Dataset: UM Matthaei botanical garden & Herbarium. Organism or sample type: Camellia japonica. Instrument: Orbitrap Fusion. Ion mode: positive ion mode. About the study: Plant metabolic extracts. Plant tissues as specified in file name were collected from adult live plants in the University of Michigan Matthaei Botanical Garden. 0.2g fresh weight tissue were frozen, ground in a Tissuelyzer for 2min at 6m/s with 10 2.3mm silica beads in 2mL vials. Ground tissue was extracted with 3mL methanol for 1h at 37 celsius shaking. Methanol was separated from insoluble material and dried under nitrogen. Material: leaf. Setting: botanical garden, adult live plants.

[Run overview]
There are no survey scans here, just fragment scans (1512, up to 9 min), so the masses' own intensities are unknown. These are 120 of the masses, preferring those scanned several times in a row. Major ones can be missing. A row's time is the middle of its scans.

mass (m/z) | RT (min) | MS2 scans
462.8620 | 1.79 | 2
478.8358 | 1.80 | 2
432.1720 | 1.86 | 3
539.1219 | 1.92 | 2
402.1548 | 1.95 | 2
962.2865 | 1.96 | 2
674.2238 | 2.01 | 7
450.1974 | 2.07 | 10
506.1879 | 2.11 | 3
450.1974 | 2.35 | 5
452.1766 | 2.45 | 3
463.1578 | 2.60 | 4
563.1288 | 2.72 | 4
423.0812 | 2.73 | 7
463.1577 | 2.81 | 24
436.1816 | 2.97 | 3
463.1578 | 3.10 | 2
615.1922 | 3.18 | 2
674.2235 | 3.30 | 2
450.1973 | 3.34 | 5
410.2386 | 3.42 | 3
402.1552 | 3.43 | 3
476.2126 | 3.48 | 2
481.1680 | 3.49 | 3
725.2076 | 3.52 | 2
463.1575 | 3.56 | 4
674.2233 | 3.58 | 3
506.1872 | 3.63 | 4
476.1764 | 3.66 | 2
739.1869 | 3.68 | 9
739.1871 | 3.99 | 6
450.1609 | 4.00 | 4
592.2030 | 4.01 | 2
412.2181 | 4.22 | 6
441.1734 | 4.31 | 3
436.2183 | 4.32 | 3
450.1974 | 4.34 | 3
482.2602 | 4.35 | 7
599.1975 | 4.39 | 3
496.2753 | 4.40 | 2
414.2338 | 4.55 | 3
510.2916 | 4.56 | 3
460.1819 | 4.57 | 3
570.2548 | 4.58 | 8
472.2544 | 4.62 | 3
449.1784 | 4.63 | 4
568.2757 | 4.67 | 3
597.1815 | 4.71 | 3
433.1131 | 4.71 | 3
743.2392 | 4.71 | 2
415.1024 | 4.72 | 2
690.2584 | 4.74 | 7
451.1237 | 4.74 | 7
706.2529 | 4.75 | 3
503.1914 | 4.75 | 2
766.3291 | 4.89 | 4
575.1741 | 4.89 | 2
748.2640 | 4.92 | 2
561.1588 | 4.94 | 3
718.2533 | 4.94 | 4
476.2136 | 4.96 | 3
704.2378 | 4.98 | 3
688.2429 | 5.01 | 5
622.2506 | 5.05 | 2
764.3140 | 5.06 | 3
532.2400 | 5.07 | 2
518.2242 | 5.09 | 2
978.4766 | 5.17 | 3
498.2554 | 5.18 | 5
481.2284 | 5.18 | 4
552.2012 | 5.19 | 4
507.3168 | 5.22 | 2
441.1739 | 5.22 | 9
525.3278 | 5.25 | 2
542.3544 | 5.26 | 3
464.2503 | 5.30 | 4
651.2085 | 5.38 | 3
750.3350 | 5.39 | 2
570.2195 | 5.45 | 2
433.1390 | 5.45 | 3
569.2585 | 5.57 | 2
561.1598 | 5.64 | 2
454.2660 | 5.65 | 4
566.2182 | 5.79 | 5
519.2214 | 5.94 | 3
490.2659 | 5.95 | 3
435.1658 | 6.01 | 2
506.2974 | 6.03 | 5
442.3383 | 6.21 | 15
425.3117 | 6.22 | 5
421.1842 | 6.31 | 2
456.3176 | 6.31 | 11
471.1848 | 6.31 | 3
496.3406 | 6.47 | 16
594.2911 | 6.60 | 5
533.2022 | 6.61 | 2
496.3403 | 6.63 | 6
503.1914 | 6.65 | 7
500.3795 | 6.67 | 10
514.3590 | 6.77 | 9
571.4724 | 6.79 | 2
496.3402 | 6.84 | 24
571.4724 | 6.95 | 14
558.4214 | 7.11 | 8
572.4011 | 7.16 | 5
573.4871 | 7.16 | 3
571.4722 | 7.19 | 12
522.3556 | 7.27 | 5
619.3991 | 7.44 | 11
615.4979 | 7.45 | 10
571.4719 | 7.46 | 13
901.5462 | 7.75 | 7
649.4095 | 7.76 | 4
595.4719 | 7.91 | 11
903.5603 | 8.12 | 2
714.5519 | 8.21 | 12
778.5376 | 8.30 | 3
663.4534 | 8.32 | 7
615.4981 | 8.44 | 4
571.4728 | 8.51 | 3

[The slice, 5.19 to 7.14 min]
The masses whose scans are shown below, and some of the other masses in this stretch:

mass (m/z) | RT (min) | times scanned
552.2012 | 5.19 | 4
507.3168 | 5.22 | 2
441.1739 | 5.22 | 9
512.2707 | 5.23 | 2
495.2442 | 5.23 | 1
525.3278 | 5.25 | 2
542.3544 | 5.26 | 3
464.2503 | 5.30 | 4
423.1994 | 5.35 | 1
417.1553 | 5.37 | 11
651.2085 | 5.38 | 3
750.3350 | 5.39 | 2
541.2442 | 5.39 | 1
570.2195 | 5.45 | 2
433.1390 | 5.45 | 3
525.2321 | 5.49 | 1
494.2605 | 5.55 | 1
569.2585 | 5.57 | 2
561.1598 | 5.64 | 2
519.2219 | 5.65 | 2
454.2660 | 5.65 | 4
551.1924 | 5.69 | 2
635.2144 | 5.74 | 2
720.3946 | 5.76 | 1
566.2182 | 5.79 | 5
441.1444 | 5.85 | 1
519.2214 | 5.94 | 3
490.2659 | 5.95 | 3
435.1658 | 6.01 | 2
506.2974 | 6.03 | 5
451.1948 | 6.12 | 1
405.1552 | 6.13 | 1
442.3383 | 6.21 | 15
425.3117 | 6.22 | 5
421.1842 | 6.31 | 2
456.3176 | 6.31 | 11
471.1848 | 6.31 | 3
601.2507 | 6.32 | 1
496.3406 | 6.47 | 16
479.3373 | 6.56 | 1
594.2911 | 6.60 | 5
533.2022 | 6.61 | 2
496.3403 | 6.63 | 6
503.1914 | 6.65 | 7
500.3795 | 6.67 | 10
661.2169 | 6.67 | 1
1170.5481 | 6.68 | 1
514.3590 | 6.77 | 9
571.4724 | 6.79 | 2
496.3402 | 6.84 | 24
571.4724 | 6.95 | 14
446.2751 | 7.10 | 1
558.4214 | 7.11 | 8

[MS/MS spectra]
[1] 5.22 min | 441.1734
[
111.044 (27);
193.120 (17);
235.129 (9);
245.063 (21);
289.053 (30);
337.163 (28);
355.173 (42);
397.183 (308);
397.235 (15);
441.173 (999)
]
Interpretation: Ion C19H30NaO10+, likely [M+Na]+ of C19H30O10; structure open. Confidence 0.96.
Fragment ions: 441.173 = precursor; 397.183 = C18H30NaO8+ loss of CO2; 355.173 = C16H28NaO7+ loss of C3H2O3; 337.163 = C16H26NaO6+; 289.053 = C9H14NaO9+; 245.063 = C8H14NaO7+; 193.120 = C10H18NaO2+; 111.044 = C6H7O2+

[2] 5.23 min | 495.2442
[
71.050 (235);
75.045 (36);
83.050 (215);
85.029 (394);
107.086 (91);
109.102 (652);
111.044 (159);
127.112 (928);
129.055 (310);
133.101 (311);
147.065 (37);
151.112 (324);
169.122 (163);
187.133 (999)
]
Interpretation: Best ion formula, uncertain: C22H39O12+. Confidence 0.84.
Fragment ions: 187.133 = C10H19O3+; 169.122 = C10H17O2+; 151.112 = C10H15O+; 133.101 = C10H13+; 129.055 = C6H9O3+; 127.112 = C8H15O+; 111.044 = C6H7O2+; 109.102 = C8H13+; 107.086 = C8H11+; 85.029 = C4H5O2+; 83.050 = C5H7O+; 71.050 = C4H7O+

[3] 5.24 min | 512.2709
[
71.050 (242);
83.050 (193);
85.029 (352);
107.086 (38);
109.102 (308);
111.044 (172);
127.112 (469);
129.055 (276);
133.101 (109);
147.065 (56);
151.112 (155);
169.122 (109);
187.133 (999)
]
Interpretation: Ion C22H42NO12+, likely [M+NH4]+ of C22H38O12; structure open. Confidence 0.99.
Fragment ions: 187.133 = C10H19O3+; 169.122 = C10H17O2+; 151.112 = C10H15O+; 147.065 = C6H11O4+; 133.101 = C10H13+; 129.055 = C6H9O3+; 127.112 = C8H15O+; 111.044 = C6H7O2+; 109.102 = C8H13+; 85.029 = C4H5O2+; 83.050 = C5H7O+; 71.050 = C4H7O+

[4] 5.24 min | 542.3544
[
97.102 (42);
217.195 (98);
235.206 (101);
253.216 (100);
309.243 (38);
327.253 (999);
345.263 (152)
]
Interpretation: The ion is C25H52NO11+. Another ion of the same compound would help confirm this. Some main peaks are unassigned, so the spectrum may be mixed.

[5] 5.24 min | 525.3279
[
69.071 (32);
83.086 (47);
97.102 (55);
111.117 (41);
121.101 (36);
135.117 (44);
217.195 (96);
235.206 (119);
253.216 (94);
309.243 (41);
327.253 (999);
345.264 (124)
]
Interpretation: Tentatively the lipid MGMG 16:0;O2 (C25H48O11, [M+H]+). Confidence 0.74.
Fragment ions: 345.264 = C19H37O5+; 327.253 = C19H35O4+; 253.216 = C16H29O2+; 235.206 = C16H27O+; 217.195 = C16H25+; 135.117 = C10H15+; 111.117 = C8H15+; 97.102 = C7H13+; 83.086 = C6H11+

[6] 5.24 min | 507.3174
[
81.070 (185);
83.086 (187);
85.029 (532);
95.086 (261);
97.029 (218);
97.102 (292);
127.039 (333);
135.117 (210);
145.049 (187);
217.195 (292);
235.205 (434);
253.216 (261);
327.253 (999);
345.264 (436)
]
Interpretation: Appears at about the same time as scan 5, and the two masses fit one molecule, C25H48O11, as [M+H]+ there and [M+H-H2O]+ here. That would make the ion C25H47O10+.
Fragment ions: 345.264 = C19H37O5+; 327.253 = C19H35O4+; 253.216 = C16H29O2+; 235.205 = C16H27O+; 217.195 = C16H25+; 145.049 = C6H9O4+; 135.117 = C10H15+; 127.039 = C6H7O3+; 97.102 = C7H13+; 97.029 = C5H5O2+; 95.086 = C7H11+; 85.029 = C4H5O2+; 83.086 = C6H11+; 81.070 = C6H9+

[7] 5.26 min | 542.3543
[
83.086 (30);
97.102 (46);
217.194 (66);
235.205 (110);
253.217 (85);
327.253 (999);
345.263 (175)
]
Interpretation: Comes out with scan 5, and the two masses fit one molecule, C25H48O11, as [M+H]+ there and [M+NH4]+ here. So this ion is probably C25H52NO11+.

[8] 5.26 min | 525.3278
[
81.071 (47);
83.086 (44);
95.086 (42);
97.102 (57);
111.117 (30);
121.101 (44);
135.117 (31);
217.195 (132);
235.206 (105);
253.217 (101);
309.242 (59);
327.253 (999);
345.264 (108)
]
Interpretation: Tentatively the lipid MGMG 16:0;O2 (C25H48O11, [M+H]+). Confidence 0.74.
Fragment ions: 345.264 = C19H37O5+; 327.253 = C19H35O4+; 253.217 = C16H29O2+; 235.206 = C16H27O+; 217.195 = C16H25+; 121.101 = C9H13+; 97.102 = C7H13+; 95.086 = C7H11+; 83.086 = C6H11+; 81.071 = C6H9+

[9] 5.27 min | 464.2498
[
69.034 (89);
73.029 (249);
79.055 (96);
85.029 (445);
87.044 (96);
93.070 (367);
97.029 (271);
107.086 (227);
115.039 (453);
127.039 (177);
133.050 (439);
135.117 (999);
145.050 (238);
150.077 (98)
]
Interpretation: Ion C21H38NO10+, likely [M+NH4]+ of C21H34O10; structure open. Confidence 0.98. Class: Prenol lipids.
Candidates for C21H34O10 [M+NH4]+, with the chance of each: CC1(C)C2CC=C(COC3OC(COC4OCC(O)(CO)C4O)C(O)C(O)C3O)C1C2, p=7%; CC1(C)C2CC=C(COC3OC(COC4OC(CO)C(O)C4O)C(O)C(O)C3O)C1C2, p=6%; CC1(C)C2C=C(COC3OC(COC4OCC(O)(CO)C4O)C(O)C(O)C3O)CC1C2, p=6%; CC1(C)C2CC=C(COC3OC(COC4OCC(O)C(O)C4O)C(O)C(O)C3O)C1C2, p=5%; other, p=76%
Fragment ions: 150.077 = C5H12NO4+; 145.050 = C6H9O4+; 135.117 = C10H15+; 133.050 = C5H9O4+; 127.039 = C6H7O3+; 115.039 = C5H7O3+; 107.086 = C8H11+; 97.029 = C5H5O2+; 93.070 = C7H9+; 87.044 = C4H7O2+; 85.029 = C4H5O2+; 79.055 = C6H7+; 73.029 = C3H5O2+; 69.034 = C4H5O+

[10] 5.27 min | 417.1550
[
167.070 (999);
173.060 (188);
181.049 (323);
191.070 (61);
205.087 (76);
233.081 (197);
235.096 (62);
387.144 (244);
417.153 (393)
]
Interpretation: The ion is C22H25O8+. Confidence 0.99. Class: Furanoid lignans.
Candidates for C22H26O9 [M+H-H2O]+, with the chance of each: Ciwujiatone, COc1cc(C(=O)C2COC(c3cc(OC)c(O)c(OC)c3)C2CO)cc(OC)c1O, p=27%; other, p=73%
Fragment ions: 417.153 = precursor; 387.144 = C21H23O7+ loss of CH2O; 235.096 = C13H15O4+; 233.081 = C13H13O4+; 205.087 = C12H13O3+; 191.070 = C11H11O3+; 181.049 = C9H9O4+; 173.060 = C11H9O2+; 167.070 = C9H11O3+

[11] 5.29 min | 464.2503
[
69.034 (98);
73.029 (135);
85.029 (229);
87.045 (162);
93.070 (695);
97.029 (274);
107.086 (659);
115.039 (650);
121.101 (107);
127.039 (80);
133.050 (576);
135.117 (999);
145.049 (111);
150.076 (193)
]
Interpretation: Level 3: C21H34O10 | [M+NH4]+ | CC1(C)C2CC=C(COC3OC(COC4OCC(O)(CO)C4O)C(O)C(O)C3O)C1C2 or isomer.
Fragment ions: 150.076 = C5H12NO4+; 145.049 = C6H9O4+; 135.117 = C10H15+; 133.050 = C5H9O4+; 127.039 = C6H7O3+; 115.039 = C5H7O3+; 107.086 = C8H11+; 97.029 = C5H5O2+; 93.070 = C7H9+; 87.045 = C4H7O2+; 85.029 = C4H5O2+; 69.034 = C4H5O+

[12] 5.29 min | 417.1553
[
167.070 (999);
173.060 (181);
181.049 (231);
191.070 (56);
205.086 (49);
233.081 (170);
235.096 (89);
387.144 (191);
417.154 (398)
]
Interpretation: The ion is C22H25O8+. Confidence 0.99. Class: Furanoid lignans.
Candidates for C22H26O9 [M+H-H2O]+, with the chance of each: Ciwujiatone, COc1cc(C(=O)C2COC(c3cc(OC)c(O)c(OC)c3)C2CO)cc(OC)c1O, p=27%; other, p=73%
Fragment ions: 417.154 = precursor; 387.144 = C21H23O7+ loss of CH2O; 235.096 = C13H15O4+; 233.081 = C13H13O4+; 205.086 = C12H13O3+; 191.070 = C11H11O3+; 181.049 = C9H9O4+; 173.060 = C11H9O2+; 167.070 = C9H11O3+

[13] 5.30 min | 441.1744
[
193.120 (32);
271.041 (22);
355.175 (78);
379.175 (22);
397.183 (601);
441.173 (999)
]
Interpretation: Ion C19H30NaO10+, likely [M+Na]+ of C19H30O10; structure open. Confidence 0.97.
Fragment ions: 441.173 = precursor; 397.183 = C18H30NaO8+ loss of CO2; 355.175 = C18H27O7+ loss of CH3NaO3; 193.120 = C10H18NaO2+

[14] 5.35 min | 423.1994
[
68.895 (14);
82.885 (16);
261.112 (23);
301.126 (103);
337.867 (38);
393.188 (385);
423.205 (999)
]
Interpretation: Best ion formula, uncertain: C20H32NaO8+. Confidence 0.87.
Fragment ions: 393.188 = C19H30NaO7+ loss of CH2O; 301.126 = C12H22NaO7+

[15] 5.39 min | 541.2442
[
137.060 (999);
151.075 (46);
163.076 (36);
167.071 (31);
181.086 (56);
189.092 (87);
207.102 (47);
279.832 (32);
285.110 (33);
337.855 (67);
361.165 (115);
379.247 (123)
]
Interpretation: Best ion formula, uncertain: C30H37O9+. Confidence 0.57.
Candidates for C30H36O9 [M+H]+, with the chance of each: COc1cc(CC(CO)C(CO)Cc2cc(OC)c3c(c2)C(CO)C(c2ccc(O)c(OC)c2)O3)ccc1O, p=13%; COc1cc(CCC(=O)OCC(Cc2ccc(O)c(OC)c2)C(CO)Cc2ccc(O)c(OC)c2)ccc1O, p=7%; other, p=80%
Fragment ions: 361.165 = C20H25O6+; 207.102 = C12H15O3+; 189.092 = C12H13O2+; 181.086 = C10H13O3+; 151.075 = C9H11O2+; 137.060 = C8H9O2+

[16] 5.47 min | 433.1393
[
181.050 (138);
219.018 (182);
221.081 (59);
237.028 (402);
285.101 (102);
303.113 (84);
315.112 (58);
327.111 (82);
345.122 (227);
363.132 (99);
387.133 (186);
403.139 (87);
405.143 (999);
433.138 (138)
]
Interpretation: Likely metal adduct ion. Confidence 0.71.

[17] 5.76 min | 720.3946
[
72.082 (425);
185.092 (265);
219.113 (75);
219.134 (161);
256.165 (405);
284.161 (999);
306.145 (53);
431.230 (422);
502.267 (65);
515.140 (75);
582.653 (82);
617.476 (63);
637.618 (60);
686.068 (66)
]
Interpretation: Best ion formula, uncertain: C36H59NNaO12+. Another ion of the same compound would help confirm this. Confidence 0.88.
Fragment ions: 502.267 = C24H40NO10+; 72.082 = C4H10N+

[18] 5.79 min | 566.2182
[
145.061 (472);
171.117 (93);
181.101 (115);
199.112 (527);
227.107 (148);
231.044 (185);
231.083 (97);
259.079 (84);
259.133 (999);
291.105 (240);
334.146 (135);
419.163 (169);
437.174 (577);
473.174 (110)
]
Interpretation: Ion C26H36N3O9S+, likely [M+H]+ of C26H35N3O9S; structure open. Confidence 0.84. Class: Carboxylic acids and derivatives.
Fragment ions: 473.174 = C24H29N2O6S+ loss of C2H7NO3; 437.174 = C21H29N2O6S+; 419.163 = C21H27N2O5S+; 334.146 = C18H24NO3S+; 291.105 = C16H19O3S+; 259.133 = C16H19O3+; 259.079 = C15H15O2S+; 231.083 = C5H15N2O8+; 199.112 = C14H15O+; 171.117 = C13H15+; 145.061 = C5H9N2O3+

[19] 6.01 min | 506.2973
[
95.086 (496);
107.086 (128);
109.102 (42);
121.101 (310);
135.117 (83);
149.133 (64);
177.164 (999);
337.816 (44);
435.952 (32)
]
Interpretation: Ion C24H44NO10+, likely [M+NH4]+ of C24H40O10; structure open. Confidence 0.97.
Candidates for C24H40O10 [M+NH4]+, with the chance of each: alpha-Ionol O-[arabinosyl-(1->6)-glucoside], CC1=CCCC(C)(C)C1C=CC(C)OC1OC(COC2OC(CO)C(O)C2O)C(O)C(O)C1O, p=23%; CC1=C(C=CC(C)OC2OC(COC3OCC(O)C(O)C3O)C(O)C(O)C2O)C(C)(C)CCC1 (in silico), p=12%; other, p=65%
Fragment ions: 177.164 = C13H21+; 149.133 = C11H17+; 135.117 = C10H15+; 121.101 = C9H13+; 109.102 = C8H13+; 107.086 = C8H11+; 95.086 = C7H11+

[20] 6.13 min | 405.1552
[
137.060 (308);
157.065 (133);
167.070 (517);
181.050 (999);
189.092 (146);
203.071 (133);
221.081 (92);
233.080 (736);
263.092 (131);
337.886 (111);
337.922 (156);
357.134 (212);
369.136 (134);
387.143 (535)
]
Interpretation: Ion C21H25O8+, likely [M+H]+ of C21H24O8; structure open. Confidence 0.91.
Candidates for C21H24O8 [M+H]+, with the chance of each: COc1cc(C2OCC(C(=O)c3cc(OC)c(O)c(OC)c3)C2CO)ccc1O, p=46%; other, p=54%
Fragment ions: 387.143 = C21H23O7+ loss of H2O; 357.134 = C20H21O6+ loss of CH4O2; 263.092 = C14H15O5+; 233.080 = C13H13O4+; 221.081 = C12H13O4+; 203.071 = C12H11O3+; 189.092 = C12H13O2+; 181.050 = C9H9O4+; 167.070 = C9H11O3+; 157.065 = C11H9O+; 137.060 = C8H9O2+

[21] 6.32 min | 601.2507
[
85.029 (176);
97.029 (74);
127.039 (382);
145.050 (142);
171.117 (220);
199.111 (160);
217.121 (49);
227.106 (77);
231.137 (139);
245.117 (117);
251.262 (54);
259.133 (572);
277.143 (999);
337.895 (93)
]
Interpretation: Best ion formula, uncertain: C28H41O14+. Confidence 0.89.
Fragment ions: 277.143 = C16H21O4+; 259.133 = C16H19O3+; 245.117 = C15H17O3+; 231.137 = C15H19O2+; 227.106 = C15H15O2+; 199.111 = C14H15O+; 171.117 = C13H15+; 145.050 = C6H9O4+; 127.039 = C6H7O3+; 97.029 = C5H5O2+; 85.029 = C4H5O2+

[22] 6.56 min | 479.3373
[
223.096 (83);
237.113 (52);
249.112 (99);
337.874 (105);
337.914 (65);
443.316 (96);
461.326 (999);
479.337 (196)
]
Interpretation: Ion C28H47O6+, likely [M+H]+ of C28H46O6; structure open. Confidence 0.88.
Fragment ions: 479.337 = precursor; 461.326 = C28H45O5+ loss of H2O; 443.316 = C28H43O4+ loss of 2 H2O; 249.112 = C14H17O4+; 237.113 = C13H17O4+; 223.096 = C12H15O4+

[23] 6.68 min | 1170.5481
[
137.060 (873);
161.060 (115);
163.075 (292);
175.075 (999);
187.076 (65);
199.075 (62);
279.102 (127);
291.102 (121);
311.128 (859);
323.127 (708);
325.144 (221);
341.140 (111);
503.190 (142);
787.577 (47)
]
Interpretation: Ion C60H84NO22+, likely [2M+NH4]+ of C30H40O11; structure open. Confidence 0.92. Class: 2-arylbenzofuran flavonoids. Another ion of the same compound would help confirm this.
Fragment ions: 503.190 = C26H31O10+; 341.140 = C20H21O5+; 325.144 = C20H21O4+; 323.127 = C20H19O4+; 311.128 = C19H19O4+; 291.102 = C19H15O3+; 279.102 = C18H15O3+; 199.075 = C13H11O2+; 187.076 = C12H11O2+; 175.075 = C11H11O2+; 163.075 = C10H11O2+; 161.060 = C10H9O2+; 137.060 = C8H9O2+

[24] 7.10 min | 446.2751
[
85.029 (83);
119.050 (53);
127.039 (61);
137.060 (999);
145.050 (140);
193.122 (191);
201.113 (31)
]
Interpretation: Ion C22H40NO8+, likely [M+NH4]+ of C22H36O8; structure open. Confidence 0.91.
Fragment ions: 193.122 = C12H17O2+; 145.050 = C6H9O4+; 137.060 = C8H9O2+; 127.039 = C6H7O3+; 119.050 = C8H7O+; 85.029 = C4H5O2+

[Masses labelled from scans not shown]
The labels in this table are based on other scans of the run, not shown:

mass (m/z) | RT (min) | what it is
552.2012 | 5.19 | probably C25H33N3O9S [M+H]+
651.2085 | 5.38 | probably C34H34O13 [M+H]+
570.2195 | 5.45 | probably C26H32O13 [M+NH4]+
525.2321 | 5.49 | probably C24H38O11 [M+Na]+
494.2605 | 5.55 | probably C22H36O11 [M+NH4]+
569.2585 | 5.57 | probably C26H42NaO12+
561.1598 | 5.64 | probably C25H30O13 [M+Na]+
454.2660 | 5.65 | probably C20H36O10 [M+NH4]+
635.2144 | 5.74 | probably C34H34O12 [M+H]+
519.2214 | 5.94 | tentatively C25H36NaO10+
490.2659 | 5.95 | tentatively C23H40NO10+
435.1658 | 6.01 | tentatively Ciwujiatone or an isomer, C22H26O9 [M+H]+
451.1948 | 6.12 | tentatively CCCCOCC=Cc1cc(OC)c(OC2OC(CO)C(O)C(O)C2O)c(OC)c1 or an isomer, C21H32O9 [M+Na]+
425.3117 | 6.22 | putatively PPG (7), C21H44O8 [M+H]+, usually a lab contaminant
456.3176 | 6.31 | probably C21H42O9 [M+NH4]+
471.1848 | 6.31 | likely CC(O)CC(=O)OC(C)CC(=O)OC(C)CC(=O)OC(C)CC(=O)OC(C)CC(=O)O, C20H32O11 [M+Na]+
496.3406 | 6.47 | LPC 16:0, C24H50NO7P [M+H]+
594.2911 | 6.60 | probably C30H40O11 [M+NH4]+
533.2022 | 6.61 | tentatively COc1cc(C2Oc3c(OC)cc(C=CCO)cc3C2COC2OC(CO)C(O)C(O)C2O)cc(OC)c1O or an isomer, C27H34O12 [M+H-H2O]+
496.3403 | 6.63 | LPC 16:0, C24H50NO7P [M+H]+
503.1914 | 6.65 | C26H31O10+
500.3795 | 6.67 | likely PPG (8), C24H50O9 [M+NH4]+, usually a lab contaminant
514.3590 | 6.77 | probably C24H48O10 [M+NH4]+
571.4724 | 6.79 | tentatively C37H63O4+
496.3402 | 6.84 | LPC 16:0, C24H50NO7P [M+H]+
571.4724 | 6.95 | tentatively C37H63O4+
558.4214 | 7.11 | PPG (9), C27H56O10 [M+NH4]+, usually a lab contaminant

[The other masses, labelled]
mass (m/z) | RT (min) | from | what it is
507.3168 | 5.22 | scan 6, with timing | probably [M+H-H2O]+ of the molecule that gives 525.3278 (tentatively MGMG 16:0;O2)
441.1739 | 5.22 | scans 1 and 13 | probably C19H30O10 [M+Na]+
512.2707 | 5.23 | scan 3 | probably C22H38O12 [M+NH4]+
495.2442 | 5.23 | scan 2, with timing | probably [M+H]+ of the molecule that gives 512.2707 (C22H38O12)
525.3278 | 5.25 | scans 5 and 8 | tentatively MGMG 16:0;O2, C25H48O11 [M+H]+
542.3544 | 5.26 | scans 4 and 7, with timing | probably [M+NH4]+ of the molecule that gives 525.3278 (tentatively MGMG 16:0;O2)
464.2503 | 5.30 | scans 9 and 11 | tentatively CC1(C)C2CC=C(COC3OC(COC4OCC(O)(CO)C4O)C(O)C(O)C3O)C1C2 or an isomer, C21H34O10 [M+NH4]+
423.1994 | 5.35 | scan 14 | tentatively C20H32NaO8+
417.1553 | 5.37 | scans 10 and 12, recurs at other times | C22H25O8+ (perhaps background, or a peak's tail)
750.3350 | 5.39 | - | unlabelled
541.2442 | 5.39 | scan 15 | tentatively C30H37O9+
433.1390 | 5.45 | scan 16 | probably a metal adduct ion
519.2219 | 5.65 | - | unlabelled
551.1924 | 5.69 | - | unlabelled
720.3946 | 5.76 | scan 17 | tentatively C36H59NNaO12+
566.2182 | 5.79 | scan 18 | probably C26H35N3O9S [M+H]+
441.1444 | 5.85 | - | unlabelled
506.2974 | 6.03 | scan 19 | probably C24H40O10 [M+NH4]+
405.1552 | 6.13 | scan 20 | probably C21H24O8 [M+H]+
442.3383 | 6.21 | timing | probably [M+NH4]+ of the molecule that gives 425.3117 (putatively PPG (7)), usually a lab contaminant
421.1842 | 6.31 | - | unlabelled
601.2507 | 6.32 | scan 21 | tentatively C28H41O14+
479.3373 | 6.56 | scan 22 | probably C28H46O6 [M+H]+
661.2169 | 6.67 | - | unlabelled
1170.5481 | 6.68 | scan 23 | probably C30H40O11 [2M+NH4]+
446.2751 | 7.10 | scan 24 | probably C22H36O8 [M+NH4]+

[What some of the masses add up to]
- At 5.23 min, 2 masses probably come from one molecule, C22H38O12: 512.2707 [M+NH4]+ and 495.2442 [M+H]+.
- At 5.25 min, 3 masses probably come from one molecule, tentatively MGMG 16:0;O2 (C25H48O11): 525.3278 [M+H]+, 542.3544 [M+NH4]+ and 507.3168 [M+H-H2O]+.
- At 6.22 min, 2 masses probably come from one molecule, putatively PPG (7) (C21H44O8), usually a lab contaminant: 425.3117 [M+H]+ and 442.3383 [M+NH4]+.